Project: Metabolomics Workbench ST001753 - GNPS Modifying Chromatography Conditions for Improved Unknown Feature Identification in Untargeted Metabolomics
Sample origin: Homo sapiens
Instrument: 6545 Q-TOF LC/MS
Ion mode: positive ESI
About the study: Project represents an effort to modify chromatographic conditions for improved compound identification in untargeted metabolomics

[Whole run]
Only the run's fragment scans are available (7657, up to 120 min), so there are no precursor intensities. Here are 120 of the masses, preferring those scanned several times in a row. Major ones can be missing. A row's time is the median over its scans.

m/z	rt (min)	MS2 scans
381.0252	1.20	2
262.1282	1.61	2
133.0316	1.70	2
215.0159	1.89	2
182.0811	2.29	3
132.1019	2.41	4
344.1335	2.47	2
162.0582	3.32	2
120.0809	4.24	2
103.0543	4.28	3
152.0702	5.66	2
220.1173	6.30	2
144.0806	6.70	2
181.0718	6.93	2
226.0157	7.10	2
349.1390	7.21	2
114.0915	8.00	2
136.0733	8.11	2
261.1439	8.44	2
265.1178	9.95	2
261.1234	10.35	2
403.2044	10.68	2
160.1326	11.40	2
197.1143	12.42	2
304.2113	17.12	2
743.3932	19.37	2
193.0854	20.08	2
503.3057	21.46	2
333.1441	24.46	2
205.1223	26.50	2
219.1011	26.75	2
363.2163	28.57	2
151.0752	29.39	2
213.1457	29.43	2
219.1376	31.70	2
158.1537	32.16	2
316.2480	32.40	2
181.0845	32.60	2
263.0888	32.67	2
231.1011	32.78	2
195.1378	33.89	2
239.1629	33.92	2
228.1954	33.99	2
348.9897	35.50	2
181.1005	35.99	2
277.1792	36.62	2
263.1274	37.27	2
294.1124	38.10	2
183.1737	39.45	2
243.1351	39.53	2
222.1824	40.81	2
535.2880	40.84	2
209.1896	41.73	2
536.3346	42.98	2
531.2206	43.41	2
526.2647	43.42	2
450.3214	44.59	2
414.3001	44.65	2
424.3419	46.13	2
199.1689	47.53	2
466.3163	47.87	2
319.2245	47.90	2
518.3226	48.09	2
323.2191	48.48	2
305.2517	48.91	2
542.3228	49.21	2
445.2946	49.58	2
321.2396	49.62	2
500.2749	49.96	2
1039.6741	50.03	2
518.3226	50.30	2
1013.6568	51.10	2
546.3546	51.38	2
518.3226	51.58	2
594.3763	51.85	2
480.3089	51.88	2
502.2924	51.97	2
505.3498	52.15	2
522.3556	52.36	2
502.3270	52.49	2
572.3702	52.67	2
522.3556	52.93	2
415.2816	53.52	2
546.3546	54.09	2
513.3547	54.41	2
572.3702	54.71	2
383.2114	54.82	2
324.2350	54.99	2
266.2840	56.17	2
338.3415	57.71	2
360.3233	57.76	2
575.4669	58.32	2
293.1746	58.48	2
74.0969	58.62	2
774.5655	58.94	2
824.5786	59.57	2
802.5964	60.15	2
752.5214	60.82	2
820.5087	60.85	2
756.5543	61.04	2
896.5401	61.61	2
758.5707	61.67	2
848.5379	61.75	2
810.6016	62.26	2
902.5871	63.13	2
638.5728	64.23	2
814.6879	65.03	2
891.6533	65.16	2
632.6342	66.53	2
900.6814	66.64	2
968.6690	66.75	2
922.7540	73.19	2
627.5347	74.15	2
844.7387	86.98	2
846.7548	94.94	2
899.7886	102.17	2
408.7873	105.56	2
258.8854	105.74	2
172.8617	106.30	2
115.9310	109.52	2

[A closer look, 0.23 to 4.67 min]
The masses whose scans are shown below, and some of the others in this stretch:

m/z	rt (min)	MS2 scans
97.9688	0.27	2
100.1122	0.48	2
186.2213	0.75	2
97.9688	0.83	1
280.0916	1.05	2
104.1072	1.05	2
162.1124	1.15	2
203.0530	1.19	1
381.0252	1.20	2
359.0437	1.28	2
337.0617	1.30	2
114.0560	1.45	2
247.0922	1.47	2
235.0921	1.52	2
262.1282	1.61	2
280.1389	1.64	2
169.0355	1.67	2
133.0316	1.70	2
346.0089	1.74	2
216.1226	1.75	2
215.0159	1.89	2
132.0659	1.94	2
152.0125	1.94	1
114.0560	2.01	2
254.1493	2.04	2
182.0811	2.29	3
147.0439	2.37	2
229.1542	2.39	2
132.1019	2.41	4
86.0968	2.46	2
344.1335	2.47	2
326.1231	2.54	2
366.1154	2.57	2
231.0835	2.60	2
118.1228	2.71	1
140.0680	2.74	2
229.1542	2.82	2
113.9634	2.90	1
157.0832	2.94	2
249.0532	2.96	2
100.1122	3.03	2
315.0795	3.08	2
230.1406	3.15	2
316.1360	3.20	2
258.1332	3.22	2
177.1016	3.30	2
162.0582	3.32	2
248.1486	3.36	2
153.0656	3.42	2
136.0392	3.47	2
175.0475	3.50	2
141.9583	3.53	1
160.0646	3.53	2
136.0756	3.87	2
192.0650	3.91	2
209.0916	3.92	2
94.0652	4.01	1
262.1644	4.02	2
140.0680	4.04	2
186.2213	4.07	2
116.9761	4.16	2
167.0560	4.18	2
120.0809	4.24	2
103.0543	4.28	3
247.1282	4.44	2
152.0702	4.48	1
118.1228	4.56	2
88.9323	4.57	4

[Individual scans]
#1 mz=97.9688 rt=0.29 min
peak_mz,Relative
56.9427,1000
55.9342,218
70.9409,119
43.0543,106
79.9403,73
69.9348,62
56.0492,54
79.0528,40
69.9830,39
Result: Likely inorganic or metal-containing ion.

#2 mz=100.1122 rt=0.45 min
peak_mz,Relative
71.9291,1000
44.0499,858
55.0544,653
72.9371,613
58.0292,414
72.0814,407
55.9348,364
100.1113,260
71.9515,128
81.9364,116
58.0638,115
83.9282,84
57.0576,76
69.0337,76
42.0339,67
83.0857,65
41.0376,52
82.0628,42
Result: Ion C6H14N+, likely [M+H]+ of C6H13N; structure open.

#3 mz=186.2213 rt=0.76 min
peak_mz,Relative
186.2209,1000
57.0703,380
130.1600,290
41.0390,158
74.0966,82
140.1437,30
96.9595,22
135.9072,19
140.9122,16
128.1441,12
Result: Best ion formula, uncertain: C12H28N+. This spectrum alone may not be enough to confirm it.
Annotated peaks:
- 41.0390 C3H5+
- 57.0703 C4H9+
- 74.0966 C4H12N+
- 186.2209 C12H28N+ (precursor)

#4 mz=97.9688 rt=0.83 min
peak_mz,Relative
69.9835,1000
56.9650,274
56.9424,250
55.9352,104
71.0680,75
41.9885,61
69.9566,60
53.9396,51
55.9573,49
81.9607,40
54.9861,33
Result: Likely inorganic or metal-containing ion.

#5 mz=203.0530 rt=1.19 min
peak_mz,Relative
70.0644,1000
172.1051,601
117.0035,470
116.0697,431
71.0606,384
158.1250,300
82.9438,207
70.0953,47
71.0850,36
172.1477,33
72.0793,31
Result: Small ions: 71.0606 C3H7N2+.

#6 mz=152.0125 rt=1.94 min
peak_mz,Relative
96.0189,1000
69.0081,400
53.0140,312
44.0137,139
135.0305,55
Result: No annotation.

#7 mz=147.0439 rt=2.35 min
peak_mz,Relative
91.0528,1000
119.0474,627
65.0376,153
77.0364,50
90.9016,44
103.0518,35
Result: Best ion formula, uncertain: C9H7O2+. This spectrum alone may not be enough to confirm it.

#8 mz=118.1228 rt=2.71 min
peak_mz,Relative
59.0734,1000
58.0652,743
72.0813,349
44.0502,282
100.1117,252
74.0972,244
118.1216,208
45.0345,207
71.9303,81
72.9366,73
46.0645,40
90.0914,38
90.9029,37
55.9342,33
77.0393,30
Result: [M+H]+ of C6H15NO, probably N,N-Diethylethanolamine, CCN(CC)CCO. Class: Organonitrogen compounds.
Annotated peaks:
- 44.0502 C2H6N+ (loss of C4H10O)
- 58.0652 C3H8N+ (loss of C3H8O)
- 72.0813 C4H10N+ (loss of C2H6O)
- 74.0972 C4H12N+ (loss of C2H4O)
- 100.1117 C6H14N+ (loss of H2O)
- 118.1216 C6H16NO+ (precursor)
Structure candidates for C6H15NO [M+H]+, most likely first:
- N,N-Diethylethanolamine, CCN(CC)CCO: 79%
- other: 21%

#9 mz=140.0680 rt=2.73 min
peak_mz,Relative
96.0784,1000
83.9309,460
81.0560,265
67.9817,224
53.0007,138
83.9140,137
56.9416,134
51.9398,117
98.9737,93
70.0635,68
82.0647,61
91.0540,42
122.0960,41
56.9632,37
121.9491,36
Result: Best ion formula, uncertain: C5H11NNaO2+. This spectrum alone may not be enough to confirm it.

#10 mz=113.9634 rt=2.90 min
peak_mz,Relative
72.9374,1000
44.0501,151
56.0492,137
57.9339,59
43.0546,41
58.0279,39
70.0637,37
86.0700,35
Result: Likely inorganic or metal-containing ion.

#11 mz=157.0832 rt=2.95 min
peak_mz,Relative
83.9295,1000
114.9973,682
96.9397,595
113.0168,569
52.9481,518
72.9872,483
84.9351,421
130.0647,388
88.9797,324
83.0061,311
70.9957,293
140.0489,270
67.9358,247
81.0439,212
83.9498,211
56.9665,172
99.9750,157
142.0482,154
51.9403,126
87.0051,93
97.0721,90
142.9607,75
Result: Small ions: 81.0439 C4H5N2+.

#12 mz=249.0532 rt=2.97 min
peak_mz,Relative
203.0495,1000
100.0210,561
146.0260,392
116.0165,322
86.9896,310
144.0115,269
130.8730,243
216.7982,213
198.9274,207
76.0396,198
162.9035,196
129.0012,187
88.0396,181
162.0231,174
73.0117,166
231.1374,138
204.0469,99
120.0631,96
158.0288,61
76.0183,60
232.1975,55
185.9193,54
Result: Small ions: 88.0396 C3H6NO2+, 76.0396 C2H6NO2+.

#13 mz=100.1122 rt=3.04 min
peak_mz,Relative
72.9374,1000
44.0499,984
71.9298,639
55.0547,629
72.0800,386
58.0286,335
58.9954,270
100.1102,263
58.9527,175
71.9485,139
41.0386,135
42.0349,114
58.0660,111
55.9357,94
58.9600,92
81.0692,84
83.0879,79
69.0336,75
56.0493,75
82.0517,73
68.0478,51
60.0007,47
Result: Ion C6H14N+, likely [M+H]+ of C6H13N; structure open.

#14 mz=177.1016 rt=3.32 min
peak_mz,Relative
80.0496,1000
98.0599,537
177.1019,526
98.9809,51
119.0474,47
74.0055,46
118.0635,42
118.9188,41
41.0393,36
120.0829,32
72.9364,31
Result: Best ion formula, uncertain: C10H13N2O+. This spectrum alone may not be enough to confirm it.
Annotated peaks:
- 80.0496 C5H6N+ (loss of C5H7NO)
- 98.0599 C5H8NO+ (loss of C5H5N)
- 177.1019 C10H13N2O+ (precursor)
Structure candidates for C10H12N2O [M+H]+, most likely first:
- cotinine, CN1C(=O)CCC1c1cccnc1: 43%
- other: 57%

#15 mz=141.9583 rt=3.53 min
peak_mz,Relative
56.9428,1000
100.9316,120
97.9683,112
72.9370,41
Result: Likely inorganic or metal-containing ion.

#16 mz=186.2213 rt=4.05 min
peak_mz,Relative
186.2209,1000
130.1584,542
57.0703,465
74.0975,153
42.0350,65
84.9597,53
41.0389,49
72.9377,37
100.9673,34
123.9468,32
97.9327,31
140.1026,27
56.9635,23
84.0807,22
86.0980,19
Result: Best ion formula, uncertain: C12H28N+. This spectrum alone may not be enough to confirm it.
Annotated peaks:
- 41.0389 C3H5+
- 57.0703 C4H9+
- 130.1584 C8H20N+ (loss of C4H8)
- 186.2209 C12H28N+ (precursor)

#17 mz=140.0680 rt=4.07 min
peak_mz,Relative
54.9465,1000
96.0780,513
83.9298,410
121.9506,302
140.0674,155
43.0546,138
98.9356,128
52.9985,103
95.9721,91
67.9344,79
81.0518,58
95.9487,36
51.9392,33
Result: Best ion formula, uncertain: C5H11NNaO2+. This spectrum alone may not be enough to confirm it. Much of the strong signal is not assigned to this ion.

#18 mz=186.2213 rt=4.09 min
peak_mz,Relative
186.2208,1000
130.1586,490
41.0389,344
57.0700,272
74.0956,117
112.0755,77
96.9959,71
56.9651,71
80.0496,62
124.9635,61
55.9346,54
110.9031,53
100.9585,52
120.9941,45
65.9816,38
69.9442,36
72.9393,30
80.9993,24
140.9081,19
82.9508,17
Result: Best ion formula, uncertain: C12H28N+. This spectrum alone may not be enough to confirm it.
Annotated peaks:
- 41.0389 C3H5+
- 57.0700 C4H9+
- 74.0956 C4H12N+
- 130.1586 C8H20N+ (loss of C4H8)
- 186.2208 C12H28N+ (precursor)

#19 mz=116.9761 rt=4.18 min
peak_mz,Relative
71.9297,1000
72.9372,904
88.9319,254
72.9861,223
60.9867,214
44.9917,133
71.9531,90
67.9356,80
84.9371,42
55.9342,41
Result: Likely inorganic or metal-containing ion.

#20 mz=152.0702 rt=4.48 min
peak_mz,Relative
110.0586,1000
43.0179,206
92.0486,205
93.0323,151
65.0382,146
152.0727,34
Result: Best ion formula, uncertain: C8H10NO2+. This spectrum alone may not be enough to confirm it.

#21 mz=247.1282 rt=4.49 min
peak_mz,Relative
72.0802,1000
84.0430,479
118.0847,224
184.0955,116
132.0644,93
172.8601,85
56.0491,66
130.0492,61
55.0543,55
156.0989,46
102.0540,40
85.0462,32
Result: [M+H]+ of C10H18N2O5; a weak lead is gamma-glutamylvaline, CC(C)C(NC(=O)CCC(N)C(=O)O)C(=O)O or something close to it. Class: Carboxylic acids and derivatives.
Annotated peaks:
- 55.0543 C4H7+
- 56.0491 C3H6N+
- 72.0802 C4H10N+
- 102.0540 C4H8NO2+
- 130.0492 C5H8NO3+
- 132.0644 C5H10NO3+
- 184.0955 C9H14NO3+ (loss of CH5NO2)
Structure candidates for C10H18N2O5 [M+H]+, most likely first:
- gamma-glutamylvaline, CC(C)C(NC(=O)CCC(N)C(=O)O)C(=O)O: 40%
- 2-amino-5-[[(1S)-1-carboxybutyl]amino]-5-oxopentanoic acid, CCCC(NC(=O)CCC(N)C(=O)O)C(=O)O: 4%
- other: 56%

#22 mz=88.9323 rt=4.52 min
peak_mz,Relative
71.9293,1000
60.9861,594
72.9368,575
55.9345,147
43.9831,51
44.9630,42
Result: Likely inorganic or metal-containing ion.

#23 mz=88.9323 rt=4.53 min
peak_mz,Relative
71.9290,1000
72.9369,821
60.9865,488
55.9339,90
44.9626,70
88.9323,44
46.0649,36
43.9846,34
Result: Likely inorganic or metal-containing ion.

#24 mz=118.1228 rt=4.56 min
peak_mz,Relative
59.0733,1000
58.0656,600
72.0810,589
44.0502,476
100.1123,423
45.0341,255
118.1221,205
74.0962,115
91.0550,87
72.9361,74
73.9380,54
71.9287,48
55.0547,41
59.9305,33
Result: [M+H]+ of C6H15NO, probably N,N-Diethylethanolamine, CCN(CC)CCO. Class: Organonitrogen compounds.
Annotated peaks:
- 44.0502 C2H6N+ (loss of C4H10O)
- 45.0341 C2H5O+ (loss of C4H11N)
- 55.0547 C4H7+
- 58.0656 C3H8N+ (loss of C3H8O)
- 72.0810 C4H10N+ (loss of C2H6O)
- 74.0962 C4H12N+ (loss of C2H4O)
- 100.1123 C6H14N+ (loss of H2O)
- 118.1221 C6H16NO+ (precursor)
Structure candidates for C6H15NO [M+H]+, most likely first:
- N,N-Diethylethanolamine, CCN(CC)CCO: 80%
- other: 20%

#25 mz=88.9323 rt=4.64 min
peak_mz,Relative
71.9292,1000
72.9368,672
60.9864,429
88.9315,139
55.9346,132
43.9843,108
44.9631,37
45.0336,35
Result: Likely inorganic or metal-containing ion.

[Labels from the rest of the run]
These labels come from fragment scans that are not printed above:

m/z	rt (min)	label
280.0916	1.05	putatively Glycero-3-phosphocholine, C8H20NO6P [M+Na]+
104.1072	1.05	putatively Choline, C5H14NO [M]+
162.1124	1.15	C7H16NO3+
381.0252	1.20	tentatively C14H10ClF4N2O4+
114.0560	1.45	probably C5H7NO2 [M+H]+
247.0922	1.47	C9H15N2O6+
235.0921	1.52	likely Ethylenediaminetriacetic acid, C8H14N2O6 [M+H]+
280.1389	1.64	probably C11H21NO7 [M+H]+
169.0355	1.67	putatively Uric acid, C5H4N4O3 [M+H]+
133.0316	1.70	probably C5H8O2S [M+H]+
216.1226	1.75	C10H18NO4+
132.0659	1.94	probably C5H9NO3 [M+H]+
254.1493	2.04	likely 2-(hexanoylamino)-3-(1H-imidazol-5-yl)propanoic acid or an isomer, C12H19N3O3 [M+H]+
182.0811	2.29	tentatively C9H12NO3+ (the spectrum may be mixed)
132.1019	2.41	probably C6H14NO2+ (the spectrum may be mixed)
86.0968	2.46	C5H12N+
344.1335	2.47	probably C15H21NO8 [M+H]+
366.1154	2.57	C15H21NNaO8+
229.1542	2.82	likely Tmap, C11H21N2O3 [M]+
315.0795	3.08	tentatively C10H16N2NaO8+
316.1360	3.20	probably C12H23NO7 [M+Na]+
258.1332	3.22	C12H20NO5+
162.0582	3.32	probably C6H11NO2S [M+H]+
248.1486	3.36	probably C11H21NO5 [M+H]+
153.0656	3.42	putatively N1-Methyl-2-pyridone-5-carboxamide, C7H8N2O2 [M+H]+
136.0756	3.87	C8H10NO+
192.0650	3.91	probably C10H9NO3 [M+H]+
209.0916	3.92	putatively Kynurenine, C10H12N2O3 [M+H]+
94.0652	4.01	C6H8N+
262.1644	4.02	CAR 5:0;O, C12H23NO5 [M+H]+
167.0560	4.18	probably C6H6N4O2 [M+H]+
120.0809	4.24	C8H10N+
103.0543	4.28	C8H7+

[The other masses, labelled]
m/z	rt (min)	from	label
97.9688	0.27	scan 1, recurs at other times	probably an inorganic or metal-containing ion (perhaps background, or a peak's tail)
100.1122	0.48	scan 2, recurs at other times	probably C6H13N [M+H]+ (perhaps background, or a peak's tail)
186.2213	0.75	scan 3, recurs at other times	tentatively C12H28N+ (perhaps background, or a peak's tail)
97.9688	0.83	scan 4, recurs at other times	probably an inorganic or metal-containing ion (perhaps background, or a peak's tail)
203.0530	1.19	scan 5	no label
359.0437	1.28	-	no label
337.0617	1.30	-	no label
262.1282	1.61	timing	probably [M+H-H2O]+ of the molecule that gives 280.1389 (C11H21NO7)
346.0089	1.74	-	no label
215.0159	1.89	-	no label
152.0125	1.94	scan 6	no label
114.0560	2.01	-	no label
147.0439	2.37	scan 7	tentatively C9H7O2+
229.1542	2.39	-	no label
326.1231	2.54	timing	probably [M+H-H2O]+ of the molecule that gives 344.1335 (C15H21NO8)
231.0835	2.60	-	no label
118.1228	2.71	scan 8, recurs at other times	likely N,N-Diethylethanolamine, C6H15NO [M+H]+, usually a lab contaminant (perhaps background, or a peak's tail)
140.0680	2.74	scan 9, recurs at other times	tentatively C5H11NNaO2+ (perhaps background, or a peak's tail)
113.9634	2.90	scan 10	probably an inorganic or metal-containing ion
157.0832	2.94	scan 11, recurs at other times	no label (perhaps background, or a peak's tail)
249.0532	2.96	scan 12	no label
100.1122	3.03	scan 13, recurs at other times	probably C6H13N [M+H]+ (perhaps background, or a peak's tail)
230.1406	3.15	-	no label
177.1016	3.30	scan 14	tentatively C10H13N2O+
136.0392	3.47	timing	probably [M+H-NH3]+ of the molecule that gives 153.0656 (putatively N1-Methyl-2-pyridone-5-carboxamide)
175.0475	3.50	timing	probably [M+Na]+ of the molecule that gives 153.0656 (putatively N1-Methyl-2-pyridone-5-carboxamide)
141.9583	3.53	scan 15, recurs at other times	probably an inorganic or metal-containing ion (perhaps background, or a peak's tail)
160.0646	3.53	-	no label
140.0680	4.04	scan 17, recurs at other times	tentatively C5H11NNaO2+ (the spectrum may be mixed) (perhaps background, or a peak's tail)
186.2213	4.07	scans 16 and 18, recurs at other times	tentatively C12H28N+ (perhaps background, or a peak's tail)
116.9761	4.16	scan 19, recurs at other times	probably an inorganic or metal-containing ion (perhaps background, or a peak's tail)
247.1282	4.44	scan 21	tentatively gamma-glutamylvaline or an isomer, C10H18N2O5 [M+H]+
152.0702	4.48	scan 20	tentatively C8H10NO2+
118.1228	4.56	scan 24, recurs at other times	likely N,N-Diethylethanolamine, C6H15NO [M+H]+, usually a lab contaminant (perhaps background, or a peak's tail)
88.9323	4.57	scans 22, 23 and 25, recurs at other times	probably an inorganic or metal-containing ion (perhaps background, or a peak's tail)

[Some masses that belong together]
- At 1.64 min, 2 masses probably come from one molecule, C11H21NO7: 280.1389 [M+H]+ and 262.1282 [M+H-H2O]+.
- At 2.47 min, 2 masses probably come from one molecule, C15H21NO8: 344.1335 [M+H]+ and 326.1231 [M+H-H2O]+.
- At 3.42 min, 3 masses probably come from one molecule, putatively N1-Methyl-2-pyridone-5-carboxamide (C7H8N2O2): 153.0656 [M+H]+, 175.0475 [M+Na]+ and 136.0392 [M+H-NH3]+.